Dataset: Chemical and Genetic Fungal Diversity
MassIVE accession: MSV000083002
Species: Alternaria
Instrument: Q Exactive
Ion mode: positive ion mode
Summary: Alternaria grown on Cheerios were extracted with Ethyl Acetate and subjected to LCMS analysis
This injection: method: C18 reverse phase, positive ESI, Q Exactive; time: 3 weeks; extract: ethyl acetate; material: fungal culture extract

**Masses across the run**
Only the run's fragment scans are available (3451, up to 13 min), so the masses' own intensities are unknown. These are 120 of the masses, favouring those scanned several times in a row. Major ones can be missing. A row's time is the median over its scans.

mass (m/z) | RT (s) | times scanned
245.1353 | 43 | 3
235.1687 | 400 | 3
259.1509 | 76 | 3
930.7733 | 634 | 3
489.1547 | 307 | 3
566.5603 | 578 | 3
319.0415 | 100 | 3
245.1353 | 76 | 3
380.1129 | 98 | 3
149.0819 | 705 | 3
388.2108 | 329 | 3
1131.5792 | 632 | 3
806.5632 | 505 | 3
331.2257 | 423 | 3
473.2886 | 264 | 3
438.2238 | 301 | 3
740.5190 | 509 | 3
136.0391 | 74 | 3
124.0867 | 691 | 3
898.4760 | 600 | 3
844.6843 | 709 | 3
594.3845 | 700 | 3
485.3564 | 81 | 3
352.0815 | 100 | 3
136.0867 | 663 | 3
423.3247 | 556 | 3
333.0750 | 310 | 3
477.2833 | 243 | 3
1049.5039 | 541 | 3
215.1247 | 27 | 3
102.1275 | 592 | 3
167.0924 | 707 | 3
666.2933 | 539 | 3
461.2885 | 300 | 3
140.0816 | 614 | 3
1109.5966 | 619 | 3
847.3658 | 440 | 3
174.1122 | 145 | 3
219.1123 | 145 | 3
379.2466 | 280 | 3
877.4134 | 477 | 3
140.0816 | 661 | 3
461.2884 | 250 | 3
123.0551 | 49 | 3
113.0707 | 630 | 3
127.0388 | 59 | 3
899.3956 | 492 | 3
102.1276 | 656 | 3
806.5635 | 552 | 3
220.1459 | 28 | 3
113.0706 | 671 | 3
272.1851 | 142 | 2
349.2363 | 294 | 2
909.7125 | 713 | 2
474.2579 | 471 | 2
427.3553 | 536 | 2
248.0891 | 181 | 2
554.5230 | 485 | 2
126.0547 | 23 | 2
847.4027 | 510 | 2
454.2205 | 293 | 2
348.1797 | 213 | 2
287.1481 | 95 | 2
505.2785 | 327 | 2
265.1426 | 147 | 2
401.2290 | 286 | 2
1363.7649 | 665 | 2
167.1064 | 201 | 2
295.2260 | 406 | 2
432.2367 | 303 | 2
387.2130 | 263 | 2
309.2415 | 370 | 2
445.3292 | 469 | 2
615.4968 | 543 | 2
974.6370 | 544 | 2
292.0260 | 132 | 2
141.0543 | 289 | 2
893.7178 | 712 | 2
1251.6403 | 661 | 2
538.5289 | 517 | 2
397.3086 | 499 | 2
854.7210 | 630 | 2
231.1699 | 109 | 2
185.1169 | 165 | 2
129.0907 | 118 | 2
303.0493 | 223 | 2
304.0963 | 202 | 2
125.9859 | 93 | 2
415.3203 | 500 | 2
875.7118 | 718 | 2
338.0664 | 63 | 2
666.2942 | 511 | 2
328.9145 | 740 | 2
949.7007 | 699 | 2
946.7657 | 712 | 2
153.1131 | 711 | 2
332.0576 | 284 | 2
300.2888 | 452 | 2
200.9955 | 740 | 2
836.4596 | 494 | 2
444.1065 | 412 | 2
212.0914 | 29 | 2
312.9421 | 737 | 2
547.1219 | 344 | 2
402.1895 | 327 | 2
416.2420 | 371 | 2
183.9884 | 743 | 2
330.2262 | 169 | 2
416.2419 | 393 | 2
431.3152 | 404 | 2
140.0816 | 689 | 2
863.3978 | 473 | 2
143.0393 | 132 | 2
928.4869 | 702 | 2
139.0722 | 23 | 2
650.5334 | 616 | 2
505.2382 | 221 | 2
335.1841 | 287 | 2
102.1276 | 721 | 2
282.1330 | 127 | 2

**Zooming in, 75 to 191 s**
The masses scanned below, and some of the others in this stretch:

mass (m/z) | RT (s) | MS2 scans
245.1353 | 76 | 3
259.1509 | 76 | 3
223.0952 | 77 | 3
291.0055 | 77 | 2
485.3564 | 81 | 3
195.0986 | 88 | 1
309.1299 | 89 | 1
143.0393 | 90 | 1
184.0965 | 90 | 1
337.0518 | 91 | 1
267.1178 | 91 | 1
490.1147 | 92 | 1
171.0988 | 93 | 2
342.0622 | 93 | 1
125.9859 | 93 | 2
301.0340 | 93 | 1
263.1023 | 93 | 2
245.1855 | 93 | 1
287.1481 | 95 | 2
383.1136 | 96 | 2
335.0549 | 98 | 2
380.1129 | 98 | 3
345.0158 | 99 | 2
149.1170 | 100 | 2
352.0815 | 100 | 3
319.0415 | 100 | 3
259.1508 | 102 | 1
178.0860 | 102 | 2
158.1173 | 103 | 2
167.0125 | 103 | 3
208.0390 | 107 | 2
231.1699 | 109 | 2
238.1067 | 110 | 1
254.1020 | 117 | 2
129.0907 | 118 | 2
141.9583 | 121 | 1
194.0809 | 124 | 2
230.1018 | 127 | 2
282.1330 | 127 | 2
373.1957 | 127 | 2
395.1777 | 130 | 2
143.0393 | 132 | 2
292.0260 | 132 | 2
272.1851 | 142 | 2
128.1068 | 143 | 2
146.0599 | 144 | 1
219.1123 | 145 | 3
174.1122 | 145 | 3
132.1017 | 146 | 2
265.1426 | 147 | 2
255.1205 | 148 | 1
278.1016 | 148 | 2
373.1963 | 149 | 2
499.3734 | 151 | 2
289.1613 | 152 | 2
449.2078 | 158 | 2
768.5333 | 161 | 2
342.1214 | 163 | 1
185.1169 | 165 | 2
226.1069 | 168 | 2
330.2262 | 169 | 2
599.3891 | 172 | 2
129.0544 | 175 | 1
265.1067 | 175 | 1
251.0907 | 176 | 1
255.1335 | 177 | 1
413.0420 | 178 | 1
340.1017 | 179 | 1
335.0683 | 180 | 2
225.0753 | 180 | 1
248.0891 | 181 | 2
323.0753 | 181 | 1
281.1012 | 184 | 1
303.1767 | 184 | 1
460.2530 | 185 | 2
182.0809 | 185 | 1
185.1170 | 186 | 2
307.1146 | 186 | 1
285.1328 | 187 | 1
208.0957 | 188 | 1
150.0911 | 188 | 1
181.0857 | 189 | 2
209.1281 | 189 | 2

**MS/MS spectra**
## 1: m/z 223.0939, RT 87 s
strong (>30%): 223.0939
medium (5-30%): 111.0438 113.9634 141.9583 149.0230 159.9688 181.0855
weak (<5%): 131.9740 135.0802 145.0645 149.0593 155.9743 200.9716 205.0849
Tentative composition C10H16NaO4+. Another ion of the same compound would help confirm this.

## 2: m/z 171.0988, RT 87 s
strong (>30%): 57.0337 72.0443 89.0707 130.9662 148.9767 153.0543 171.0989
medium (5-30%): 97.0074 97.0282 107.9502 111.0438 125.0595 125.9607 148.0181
Low-mass fragments fit 125.0595 C7H9O2+, 111.0438 C6H7O2+, 97.0282 C5H5O2+.

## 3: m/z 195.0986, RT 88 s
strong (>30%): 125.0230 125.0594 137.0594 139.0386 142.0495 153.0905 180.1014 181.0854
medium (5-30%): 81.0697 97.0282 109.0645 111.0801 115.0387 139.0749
Likely formula C9H16O3 ([M+Na]+, ion C9H16NaO3+).

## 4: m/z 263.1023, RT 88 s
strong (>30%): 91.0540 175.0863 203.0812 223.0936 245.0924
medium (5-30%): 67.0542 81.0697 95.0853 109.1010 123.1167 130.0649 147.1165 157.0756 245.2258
Likely formula C13H14N2O4 ([M+H]+, ion C13H15N2O4+). Confidence 0.97. Class: Carboxylic acids and derivatives.
Ranked candidates for C13H14N2O4 [M+H]+:
- O=C(O)CC1NC(=O)C(Cc2ccccc2)NC1=O 0.46
- something else 0.54
Peak assignments:
- 67.0542: C5H7+
- 81.0697: C6H9+
- 91.0540: C7H7+
- 95.0853: C7H11+
- 130.0649: C9H8N+
- 147.1165: C11H15+
- 157.0756: C10H9N2+
- 175.0863: C10H11N2O+ loss of C3H4O3
- 203.0812: C11H11N2O2+ loss of C2H4O2
- 245.0924: C13H13N2O3+ loss of H2O

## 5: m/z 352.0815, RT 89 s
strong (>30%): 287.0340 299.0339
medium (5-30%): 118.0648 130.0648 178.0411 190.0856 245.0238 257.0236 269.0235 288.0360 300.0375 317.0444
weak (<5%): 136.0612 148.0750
Tentatively CC(=O)Nc1ccc(C(O)C(CO)NC(=O)C(Cl)Cl)cc1 (C13H16Cl2N2O4, [M+NH4]+). Confidence 0.67. Class: Benzene and substituted derivatives.
Ranked candidates for C13H16Cl2N2O4 [M+NH4]+:
- CC(=O)Nc1ccc(C(O)C(CO)NC(=O)C(Cl)Cl)cc1 0.67
- CC(=O)Nc1cccc(C(O)C(CO)NC(=O)C(Cl)Cl)c1 (in silico) 0.03
- something else 0.30
Peak assignments:
- 118.0648: C8H8N+
- 130.0648: C9H8N+
- 148.0750: C9H10NO+
- 178.0411: C10H9ClN+
- 190.0856: C11H12NO2+
- 245.0238: C10H11Cl2N2O+
- 257.0236: C11H11Cl2N2O+
- 269.0235: C12H11Cl2N2O+
- 287.0340: C12H13Cl2N2O2+
- 299.0339: C13H13Cl2N2O2+ loss of 2 H2O + NH3
- 317.0444: C13H15Cl2N2O3+ loss of H2O + NH3

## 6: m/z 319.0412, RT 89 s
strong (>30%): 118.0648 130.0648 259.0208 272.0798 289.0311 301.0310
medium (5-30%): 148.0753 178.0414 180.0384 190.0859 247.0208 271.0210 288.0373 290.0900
Likely metal adduct ion. Confidence 0.62.

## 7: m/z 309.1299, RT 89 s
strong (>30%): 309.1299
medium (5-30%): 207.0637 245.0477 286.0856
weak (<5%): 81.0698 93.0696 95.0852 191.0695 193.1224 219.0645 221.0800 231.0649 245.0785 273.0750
Tentative composition C14H22NaO6+. Another ion of the same compound would help confirm this.

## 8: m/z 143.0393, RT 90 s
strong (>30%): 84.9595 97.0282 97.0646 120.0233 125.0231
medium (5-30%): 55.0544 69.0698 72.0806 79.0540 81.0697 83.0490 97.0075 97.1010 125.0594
Low-mass fragments fit 97.0646 C6H9O+, 83.0490 C5H7O+, 81.0697 C6H9+, 79.0540 C6H7+, 69.0698 C5H9+.

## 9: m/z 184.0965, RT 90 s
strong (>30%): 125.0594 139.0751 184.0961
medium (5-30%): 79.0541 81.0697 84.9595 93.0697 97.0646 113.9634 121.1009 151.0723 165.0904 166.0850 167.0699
Likely formula C9H13NO3 ([M+H]+, ion C9H14NO3+). Confidence 0.89.
Ranked candidates for C9H13NO3 [M+H]+:
- 3-Aipta, CC(=O)C1=C(O)C(C(C)C)NC1=O 0.19
- something else 0.81
Peak assignments:
- 79.0541: C6H7+
- 81.0697: C6H9+
- 93.0697: C7H9+ loss of C2H5NO3
- 97.0646: C6H9O+ loss of C3H5NO2
- 125.0594: C7H9O2+ loss of C2H5NO
- 139.0751: C8H11O2+ loss of CH3NO
- 166.0850: C9H12NO2+ loss of H2O
- 167.0699: C9H11O3+ loss of NH3
- 184.0961: C9H14NO3+ precursor

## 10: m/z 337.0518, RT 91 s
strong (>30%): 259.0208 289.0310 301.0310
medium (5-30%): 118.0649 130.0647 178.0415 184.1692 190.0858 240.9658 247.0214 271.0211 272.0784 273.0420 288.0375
Likely metal adduct ion. Confidence 0.60.

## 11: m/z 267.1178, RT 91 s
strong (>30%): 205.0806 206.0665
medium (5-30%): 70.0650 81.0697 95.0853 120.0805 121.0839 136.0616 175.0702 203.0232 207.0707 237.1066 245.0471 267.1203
Tentative composition C8H16N6NaO3+. A better scan would help confirm this. Confidence 0.74.
Ranked candidates for C8H16N6O3 [M+Na]+:
- COCN(COC)c1nc(N)nc(NCO)n1 0.29
- COCNc1nc(NCO)nc(NCOC)n1 0.06
- COCNc1nc(N)nc(N(CO)COC)n1 0.03
- something else 0.62
Peak assignments:
- 70.0650: C4H8N+
- 136.0616: C5H6N5+
- 205.0806: C6H10N6NaO+ loss of C2H6O2
- 237.1066: C7H14N6NaO2+ loss of CH2O

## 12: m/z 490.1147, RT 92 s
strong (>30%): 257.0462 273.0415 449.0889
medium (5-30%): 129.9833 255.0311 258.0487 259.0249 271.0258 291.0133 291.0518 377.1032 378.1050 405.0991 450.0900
Ranked ion formulas (unconfirmed): C23H24NO9S+, score 0.18.

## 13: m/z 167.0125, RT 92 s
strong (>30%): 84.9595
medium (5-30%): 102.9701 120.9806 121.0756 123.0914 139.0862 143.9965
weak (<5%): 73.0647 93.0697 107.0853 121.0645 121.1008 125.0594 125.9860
Likely inorganic or metal-containing ion. Confidence 0.80.

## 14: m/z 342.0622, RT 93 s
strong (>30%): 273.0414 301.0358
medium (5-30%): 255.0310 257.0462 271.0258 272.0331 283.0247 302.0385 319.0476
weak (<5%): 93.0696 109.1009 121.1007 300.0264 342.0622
Likely iron adduct ion: FeC13H20NO6+. Confidence 0.64.

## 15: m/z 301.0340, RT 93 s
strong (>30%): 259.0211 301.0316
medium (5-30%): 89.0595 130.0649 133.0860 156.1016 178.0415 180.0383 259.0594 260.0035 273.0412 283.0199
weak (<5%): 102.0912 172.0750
Low-mass fragments fit 133.0860 C6H13O3+, 89.0595 C4H9O2+. Often a marker: 89.0595 (polyethylene glycol unit); isomers are possible.

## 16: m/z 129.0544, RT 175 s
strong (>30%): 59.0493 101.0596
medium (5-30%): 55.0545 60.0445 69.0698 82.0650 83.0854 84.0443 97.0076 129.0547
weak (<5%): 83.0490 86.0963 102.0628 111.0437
The ion is C6H9O3+. Confidence 1.00.
Ranked candidates for C6H10O4 [M+H-H2O]+:
- Monomethyl glutaric acid, COC(=O)CCCC(=O)O 0.16
- 2,2-Dimethylsuccinic acid, CC(C)(CC(=O)O)C(=O)O 0.08
- adipic acid, O=C(O)CCCCC(=O)O 0.05
- 2-Methylglutaric acid, CC(CCC(=O)O)C(=O)O 0.04
- 2,3-dimethylsuccinic acid, CC(C(=O)O)C(C)C(=O)O 0.03
- something else 0.64
Peak assignments:
- 55.0545: C4H7+ loss of C2H2O3
- 59.0493: C3H7O+ loss of C3H2O2
- 83.0490: C5H7O+ loss of CH2O2
- 101.0596: C5H9O2+ loss of CO
- 111.0437: C6H7O2+ loss of H2O
- 129.0547: C6H9O3+ precursor

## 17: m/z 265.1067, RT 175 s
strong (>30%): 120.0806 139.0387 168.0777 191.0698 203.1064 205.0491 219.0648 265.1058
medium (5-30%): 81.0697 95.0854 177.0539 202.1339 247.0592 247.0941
Precursor ion composition C14H17O5+; no structure assigned.
Peak assignments:
- 81.0697: C6H9+
- 95.0854: C7H11+
- 139.0387: C7H7O3+
- 168.0777: C9H12O3+•
- 177.0539: C10H9O3+ loss of C4H8O2
- 191.0698: C11H11O3+ loss of C3H6O2
- 203.1064: C13H15O2+ loss of CH2O3
- 205.0491: C11H9O4+ loss of C3H8O
- 219.0648: C12H11O4+ loss of C2H6O
- 265.1058: C14H17O5+ precursor

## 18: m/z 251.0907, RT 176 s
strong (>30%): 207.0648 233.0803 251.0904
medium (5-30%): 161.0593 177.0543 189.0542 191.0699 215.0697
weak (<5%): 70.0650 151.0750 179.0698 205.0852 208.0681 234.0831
Likely formula C13H14O5 ([M+H]+, ion C13H15O5+). Confidence 0.97.
Peak assignments:
- 151.0750: C9H11O2+
- 161.0593: C10H9O2+ loss of C3H6O3
- 177.0543: C10H9O3+ loss of C3H6O2
- 179.0698: C10H11O3+ loss of C3H4O2
- 189.0542: C11H9O3+ loss of C2H6O2
- 191.0699: C11H11O3+ loss of C2H4O2
- 205.0852: C12H13O3+ loss of CH2O2
- 207.0648: C11H11O4+ loss of C2H4O
- 215.0697: C13H11O3+ loss of 2 H2O
- 233.0803: C13H13O4+ loss of H2O
- 251.0904: C13H15O5+ precursor

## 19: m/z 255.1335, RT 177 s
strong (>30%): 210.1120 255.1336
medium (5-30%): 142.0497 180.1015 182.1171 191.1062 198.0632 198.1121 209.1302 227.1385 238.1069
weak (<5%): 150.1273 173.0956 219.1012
Likely formula C12H18N2O4 ([M+H]+, ion C12H19N2O4+). Confidence 0.85.
Peak assignments:
- 142.0497: C6H8NO3+
- 150.1273: C10H16N+
- 180.1015: C10H14NO2+ loss of C2H5NO2
- 182.1171: C10H16NO2+ loss of C2H3NO2
- 198.0632: C8H10N2O4+•
- 198.1121: C10H16NO3+ loss of C2H3NO
- 210.1120: C11H16NO3+ loss of CH3NO
- 227.1385: C11H19N2O3+ loss of CO
- 238.1069: C12H16NO4+ loss of NH3
- 255.1336: C12H19N2O4+ precursor

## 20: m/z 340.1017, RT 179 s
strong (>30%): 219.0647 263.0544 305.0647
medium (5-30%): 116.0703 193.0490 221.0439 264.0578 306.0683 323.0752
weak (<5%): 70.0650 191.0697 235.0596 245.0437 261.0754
The ion is C15H18NO8+. Confidence 1.00.
Peak assignments:
- 191.0697: C11H11O3+
- 193.0490: C10H9O4+
- 219.0647: C12H11O4+
- 221.0439: C11H9O5+
- 235.0596: C12H11O5+
- 245.0437: C13H9O5+
- 263.0544: C13H11O6+ loss of C2H7NO2
- 305.0647: C15H13O7+ loss of H2O + NH3
- 323.0752: C15H15O8+ loss of NH3

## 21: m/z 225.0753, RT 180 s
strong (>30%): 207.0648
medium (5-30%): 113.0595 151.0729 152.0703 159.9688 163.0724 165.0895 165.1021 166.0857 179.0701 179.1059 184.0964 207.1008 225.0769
Likely formula C11H12O5 ([M+H]+, ion C11H13O5+). Confidence 0.97.
Peak assignments:
- 113.0595: C6H9O2+
- 179.0701: C10H11O3+ loss of CH2O2
- 207.0648: C11H11O4+ loss of H2O
- 225.0769: C11H13O5+ precursor

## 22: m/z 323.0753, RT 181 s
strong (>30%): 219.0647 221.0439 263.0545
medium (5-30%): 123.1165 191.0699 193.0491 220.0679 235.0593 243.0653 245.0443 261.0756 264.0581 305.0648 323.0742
The ion is C15H15O8+. Confidence 1.00.
Peak assignments:
- 191.0699: C11H11O3+
- 193.0491: C10H9O4+
- 219.0647: C12H11O4+
- 221.0439: C11H9O5+
- 235.0593: C12H11O5+ loss of C3H4O3
- 243.0653: C14H11O4+ loss of CH4O4
- 245.0443: C13H9O5+ loss of C2H6O3
- 261.0756: C14H13O5+ loss of CH2O3
- 263.0545: C13H11O6+ loss of C2H4O2
- 305.0648: C15H13O7+ loss of H2O
- 323.0742: C15H15O8+ precursor

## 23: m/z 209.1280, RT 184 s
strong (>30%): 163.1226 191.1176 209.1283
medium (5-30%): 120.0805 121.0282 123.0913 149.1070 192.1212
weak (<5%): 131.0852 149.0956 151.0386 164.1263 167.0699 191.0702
The ion is C11H17N2O2+. Confidence 0.99.
Peak assignments:
- 120.0805: C8H10N+ loss of C3H7NO2
- 121.0282: C7H5O2+ loss of C4H12N2
- 123.0913: C7H11N2+ loss of C4H6O2
- 131.0852: C10H11+ loss of CH6N2O2
- 149.0956: C10H13O+ loss of CH4N2O
- 149.1070: C9H13N2+ loss of C2H4O2
- 163.1226: C10H15N2+ loss of CH2O2
- 191.1176: C11H15N2O+ loss of H2O
- 209.1283: C11H17N2O2+ precursor

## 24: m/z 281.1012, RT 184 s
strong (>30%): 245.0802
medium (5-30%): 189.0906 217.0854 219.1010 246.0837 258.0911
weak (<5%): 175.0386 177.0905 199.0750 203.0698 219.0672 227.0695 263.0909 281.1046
Likely formula C14H16O6 ([M+H]+, ion C14H17O6+). Confidence 0.98.
Peak assignments:
- 189.0906: C12H13O2+ loss of C2H4O4
- 217.0854: C13H13O3+ loss of CH2O2 + H2O
- 219.1010: C13H15O3+ loss of CH2O3
- 245.0802: C14H13O4+ loss of 2 H2O
- 263.0909: C14H15O5+ loss of H2O
- 281.1046: C14H17O6+ precursor

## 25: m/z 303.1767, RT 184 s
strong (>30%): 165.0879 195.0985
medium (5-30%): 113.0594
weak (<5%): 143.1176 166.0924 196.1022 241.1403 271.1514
The ion is C11H23N6O4+. Confidence 0.90.
Peak assignments:
- 113.0594: C6H9O2+
- 165.0879: C6H9N6+

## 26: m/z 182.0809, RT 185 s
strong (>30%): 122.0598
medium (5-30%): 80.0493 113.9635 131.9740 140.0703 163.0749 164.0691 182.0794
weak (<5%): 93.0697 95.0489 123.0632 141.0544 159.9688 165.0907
Likely formula C9H11NO3 ([M+H]+, ion C9H12NO3+). Confidence 0.99.
Peak assignments:
- 80.0493: C5H6N+
- 122.0598: C7H8NO+ loss of C2H4O2
- 140.0703: C7H10NO2+ loss of C2H2O
- 182.0794: C9H12NO3+ precursor

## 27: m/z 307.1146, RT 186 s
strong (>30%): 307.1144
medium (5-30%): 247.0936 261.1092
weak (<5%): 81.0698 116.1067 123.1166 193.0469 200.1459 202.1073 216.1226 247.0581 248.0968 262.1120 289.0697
Likely formula C14H20O6 ([M+Na]+, ion C14H20NaO6+). Confidence 0.95.
Peak assignments:
- 123.1166: C9H15+
- 193.0469: C8H10NaO4+
- 247.0936: C12H16NaO4+ loss of C2H4O2
- 261.1092: C13H18NaO4+ loss of CH2O2
- 307.1144: C14H20NaO6+ precursor

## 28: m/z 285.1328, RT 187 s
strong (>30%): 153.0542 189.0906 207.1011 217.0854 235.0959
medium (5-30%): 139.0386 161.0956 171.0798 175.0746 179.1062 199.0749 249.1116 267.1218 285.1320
Appears at about the same time as scan 27, and together they fit one molecule, C14H20O6, as [M+Na]+ there and [M+H]+ here. The ion is then C14H21O6+.
Peak assignments:
- 139.0386: C7H7O3+
- 153.0542: C8H9O3+
- 161.0956: C11H13O+
- 171.0798: C12H11O+
- 175.0746: C11H11O2+
- 179.1062: C11H15O2+
- 189.0906: C12H13O2+
- 199.0749: C13H11O2+
- 207.1011: C12H15O3+ loss of C2H6O3
- 217.0854: C13H13O3+
- 235.0959: C13H15O4+
- 249.1116: C14H17O4+ loss of 2 H2O
- 267.1218: C14H19O5+ loss of H2O
- 285.1320: C14H21O6+ precursor

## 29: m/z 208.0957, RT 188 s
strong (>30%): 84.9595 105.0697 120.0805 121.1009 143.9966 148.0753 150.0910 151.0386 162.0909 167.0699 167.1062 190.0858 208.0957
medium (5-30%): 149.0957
The ion is C11H14NO3+. Confidence 1.00.
Peak assignments:
- 105.0697: C8H9+
- 120.0805: C8H10N+ loss of C3H4O3
- 148.0753: C9H10NO+ loss of C2H4O2
- 149.0957: C10H13O+ loss of CHNO2
- 150.0910: C9H12NO+ loss of C2H2O2
- 151.0386: C8H7O3+ loss of C3H7N
- 162.0909: C10H12NO+ loss of CH2O2
- 167.0699: C9H11O3+ loss of C2H3N
- 190.0858: C11H12NO2+ loss of H2O
- 208.0957: C11H14NO3+ precursor

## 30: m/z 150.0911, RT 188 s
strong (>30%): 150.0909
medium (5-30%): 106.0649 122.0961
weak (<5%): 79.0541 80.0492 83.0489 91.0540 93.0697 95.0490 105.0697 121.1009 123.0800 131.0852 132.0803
The ion is C9H12NO+. Confidence 1.00.
Peak assignments:
- 79.0541: C6H7+ loss of C3H5NO
- 80.0492: C5H6N+ loss of C4H6O
- 83.0489: C5H7O+ loss of C4H5N
- 91.0540: C7H7+ loss of C2H5NO
- 93.0697: C7H9+ loss of C2H3NO
- 95.0490: C6H7O+ loss of C3H5N
- 105.0697: C8H9+ loss of CH3NO
- 106.0649: C7H8N+ loss of C2H4O
- 122.0961: C8H12N+ loss of CO
- 123.0800: C8H11O+ loss of HCN
- 132.0803: C9H10N+ loss of H2O
- 150.0909: C9H12NO+ precursor

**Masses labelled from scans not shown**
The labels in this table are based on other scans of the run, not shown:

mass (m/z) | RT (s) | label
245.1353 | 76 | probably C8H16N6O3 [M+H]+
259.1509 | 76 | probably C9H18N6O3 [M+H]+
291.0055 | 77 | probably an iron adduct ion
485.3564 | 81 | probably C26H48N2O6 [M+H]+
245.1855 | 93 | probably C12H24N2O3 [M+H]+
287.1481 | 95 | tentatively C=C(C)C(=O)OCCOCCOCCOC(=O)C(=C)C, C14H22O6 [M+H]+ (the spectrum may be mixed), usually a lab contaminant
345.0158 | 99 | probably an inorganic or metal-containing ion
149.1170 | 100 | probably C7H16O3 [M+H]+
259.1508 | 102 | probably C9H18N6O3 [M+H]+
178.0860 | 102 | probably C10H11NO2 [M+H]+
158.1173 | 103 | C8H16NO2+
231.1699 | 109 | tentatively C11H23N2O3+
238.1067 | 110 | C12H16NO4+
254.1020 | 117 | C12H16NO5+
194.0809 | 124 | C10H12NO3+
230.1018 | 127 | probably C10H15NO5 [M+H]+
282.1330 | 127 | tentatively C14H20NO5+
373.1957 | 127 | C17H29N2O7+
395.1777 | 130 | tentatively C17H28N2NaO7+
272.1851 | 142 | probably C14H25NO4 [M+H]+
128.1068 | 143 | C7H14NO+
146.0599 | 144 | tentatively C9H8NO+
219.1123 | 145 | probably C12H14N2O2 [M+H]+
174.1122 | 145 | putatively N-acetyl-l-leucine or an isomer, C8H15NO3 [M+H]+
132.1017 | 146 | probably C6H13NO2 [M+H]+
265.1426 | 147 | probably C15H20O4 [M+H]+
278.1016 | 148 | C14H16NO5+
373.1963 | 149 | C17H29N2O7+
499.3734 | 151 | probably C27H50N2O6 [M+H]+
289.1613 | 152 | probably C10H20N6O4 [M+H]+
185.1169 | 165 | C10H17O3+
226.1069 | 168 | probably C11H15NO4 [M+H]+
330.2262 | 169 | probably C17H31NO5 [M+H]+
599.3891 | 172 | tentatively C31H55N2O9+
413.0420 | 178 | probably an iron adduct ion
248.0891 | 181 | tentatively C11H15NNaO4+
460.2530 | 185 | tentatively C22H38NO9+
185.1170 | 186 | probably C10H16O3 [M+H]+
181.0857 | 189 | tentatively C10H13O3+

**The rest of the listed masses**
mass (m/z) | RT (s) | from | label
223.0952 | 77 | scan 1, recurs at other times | tentatively C10H16NaO4+ (perhaps background, or a peak's tail)
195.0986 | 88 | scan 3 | probably C9H16O3 [M+Na]+
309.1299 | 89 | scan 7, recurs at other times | tentatively C14H22NaO6+ (perhaps background, or a peak's tail)
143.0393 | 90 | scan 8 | unlabelled
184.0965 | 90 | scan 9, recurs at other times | probably C9H13NO3 [M+H]+ (perhaps background, or a peak's tail)
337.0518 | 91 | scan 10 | probably a metal adduct ion
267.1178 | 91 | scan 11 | tentatively C8H16N6NaO3+
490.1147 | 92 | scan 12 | unlabelled
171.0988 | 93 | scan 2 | unlabelled
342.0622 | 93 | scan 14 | probably an iron adduct ion
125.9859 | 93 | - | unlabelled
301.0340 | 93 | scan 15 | unlabelled
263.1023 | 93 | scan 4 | probably C13H14N2O4 [M+H]+
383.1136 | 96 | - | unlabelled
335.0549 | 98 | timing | probably [M+H]+ of the molecule that gives 352.0815 (tentatively CC(=O)Nc1ccc(C(O)C(CO)NC(=O)C(Cl)Cl)cc1)
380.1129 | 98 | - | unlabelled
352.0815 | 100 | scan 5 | tentatively CC(=O)Nc1ccc(C(O)C(CO)NC(=O)C(Cl)Cl)cc1, C13H16Cl2N2O4 [M+NH4]+
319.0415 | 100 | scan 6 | probably a metal adduct ion
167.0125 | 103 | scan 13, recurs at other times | probably an inorganic or metal-containing ion (perhaps background, or a peak's tail)
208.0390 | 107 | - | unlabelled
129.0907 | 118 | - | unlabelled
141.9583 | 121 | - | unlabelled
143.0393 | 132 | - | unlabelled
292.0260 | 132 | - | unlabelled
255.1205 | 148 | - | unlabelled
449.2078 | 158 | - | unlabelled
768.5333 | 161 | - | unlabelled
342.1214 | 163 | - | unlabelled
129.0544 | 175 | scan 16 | C6H9O3+
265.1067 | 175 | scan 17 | C14H17O5+
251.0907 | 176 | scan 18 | probably C13H14O5 [M+H]+
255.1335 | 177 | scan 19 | probably C12H18N2O4 [M+H]+
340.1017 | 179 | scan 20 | C15H18NO8+
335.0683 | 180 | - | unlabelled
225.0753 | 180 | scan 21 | probably C11H12O5 [M+H]+
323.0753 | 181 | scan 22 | C15H15O8+
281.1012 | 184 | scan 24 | probably C14H16O6 [M+H]+
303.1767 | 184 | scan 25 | C11H23N6O4+
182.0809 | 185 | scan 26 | probably C9H11NO3 [M+H]+
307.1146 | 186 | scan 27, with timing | probably [M+Na]+ of the molecule that gives 285.1328 (C14H20O6)
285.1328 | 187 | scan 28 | probably C14H20O6 [M+H]+
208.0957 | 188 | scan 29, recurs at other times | C11H14NO3+ (perhaps background, or a peak's tail)
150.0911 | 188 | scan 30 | C9H12NO+
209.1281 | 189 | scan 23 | C11H17N2O2+

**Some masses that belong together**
- At 100 s, 2 masses probably come from one molecule, tentatively CC(=O)Nc1ccc(C(O)C(CO)NC(=O)C(Cl)Cl)cc1 (C13H16Cl2N2O4): 352.0815 [M+NH4]+ and 335.0549 [M+H]+.
- At 187 s, 2 masses probably come from one molecule, C14H20O6: 285.1328 [M+H]+ and 307.1146 [M+Na]+.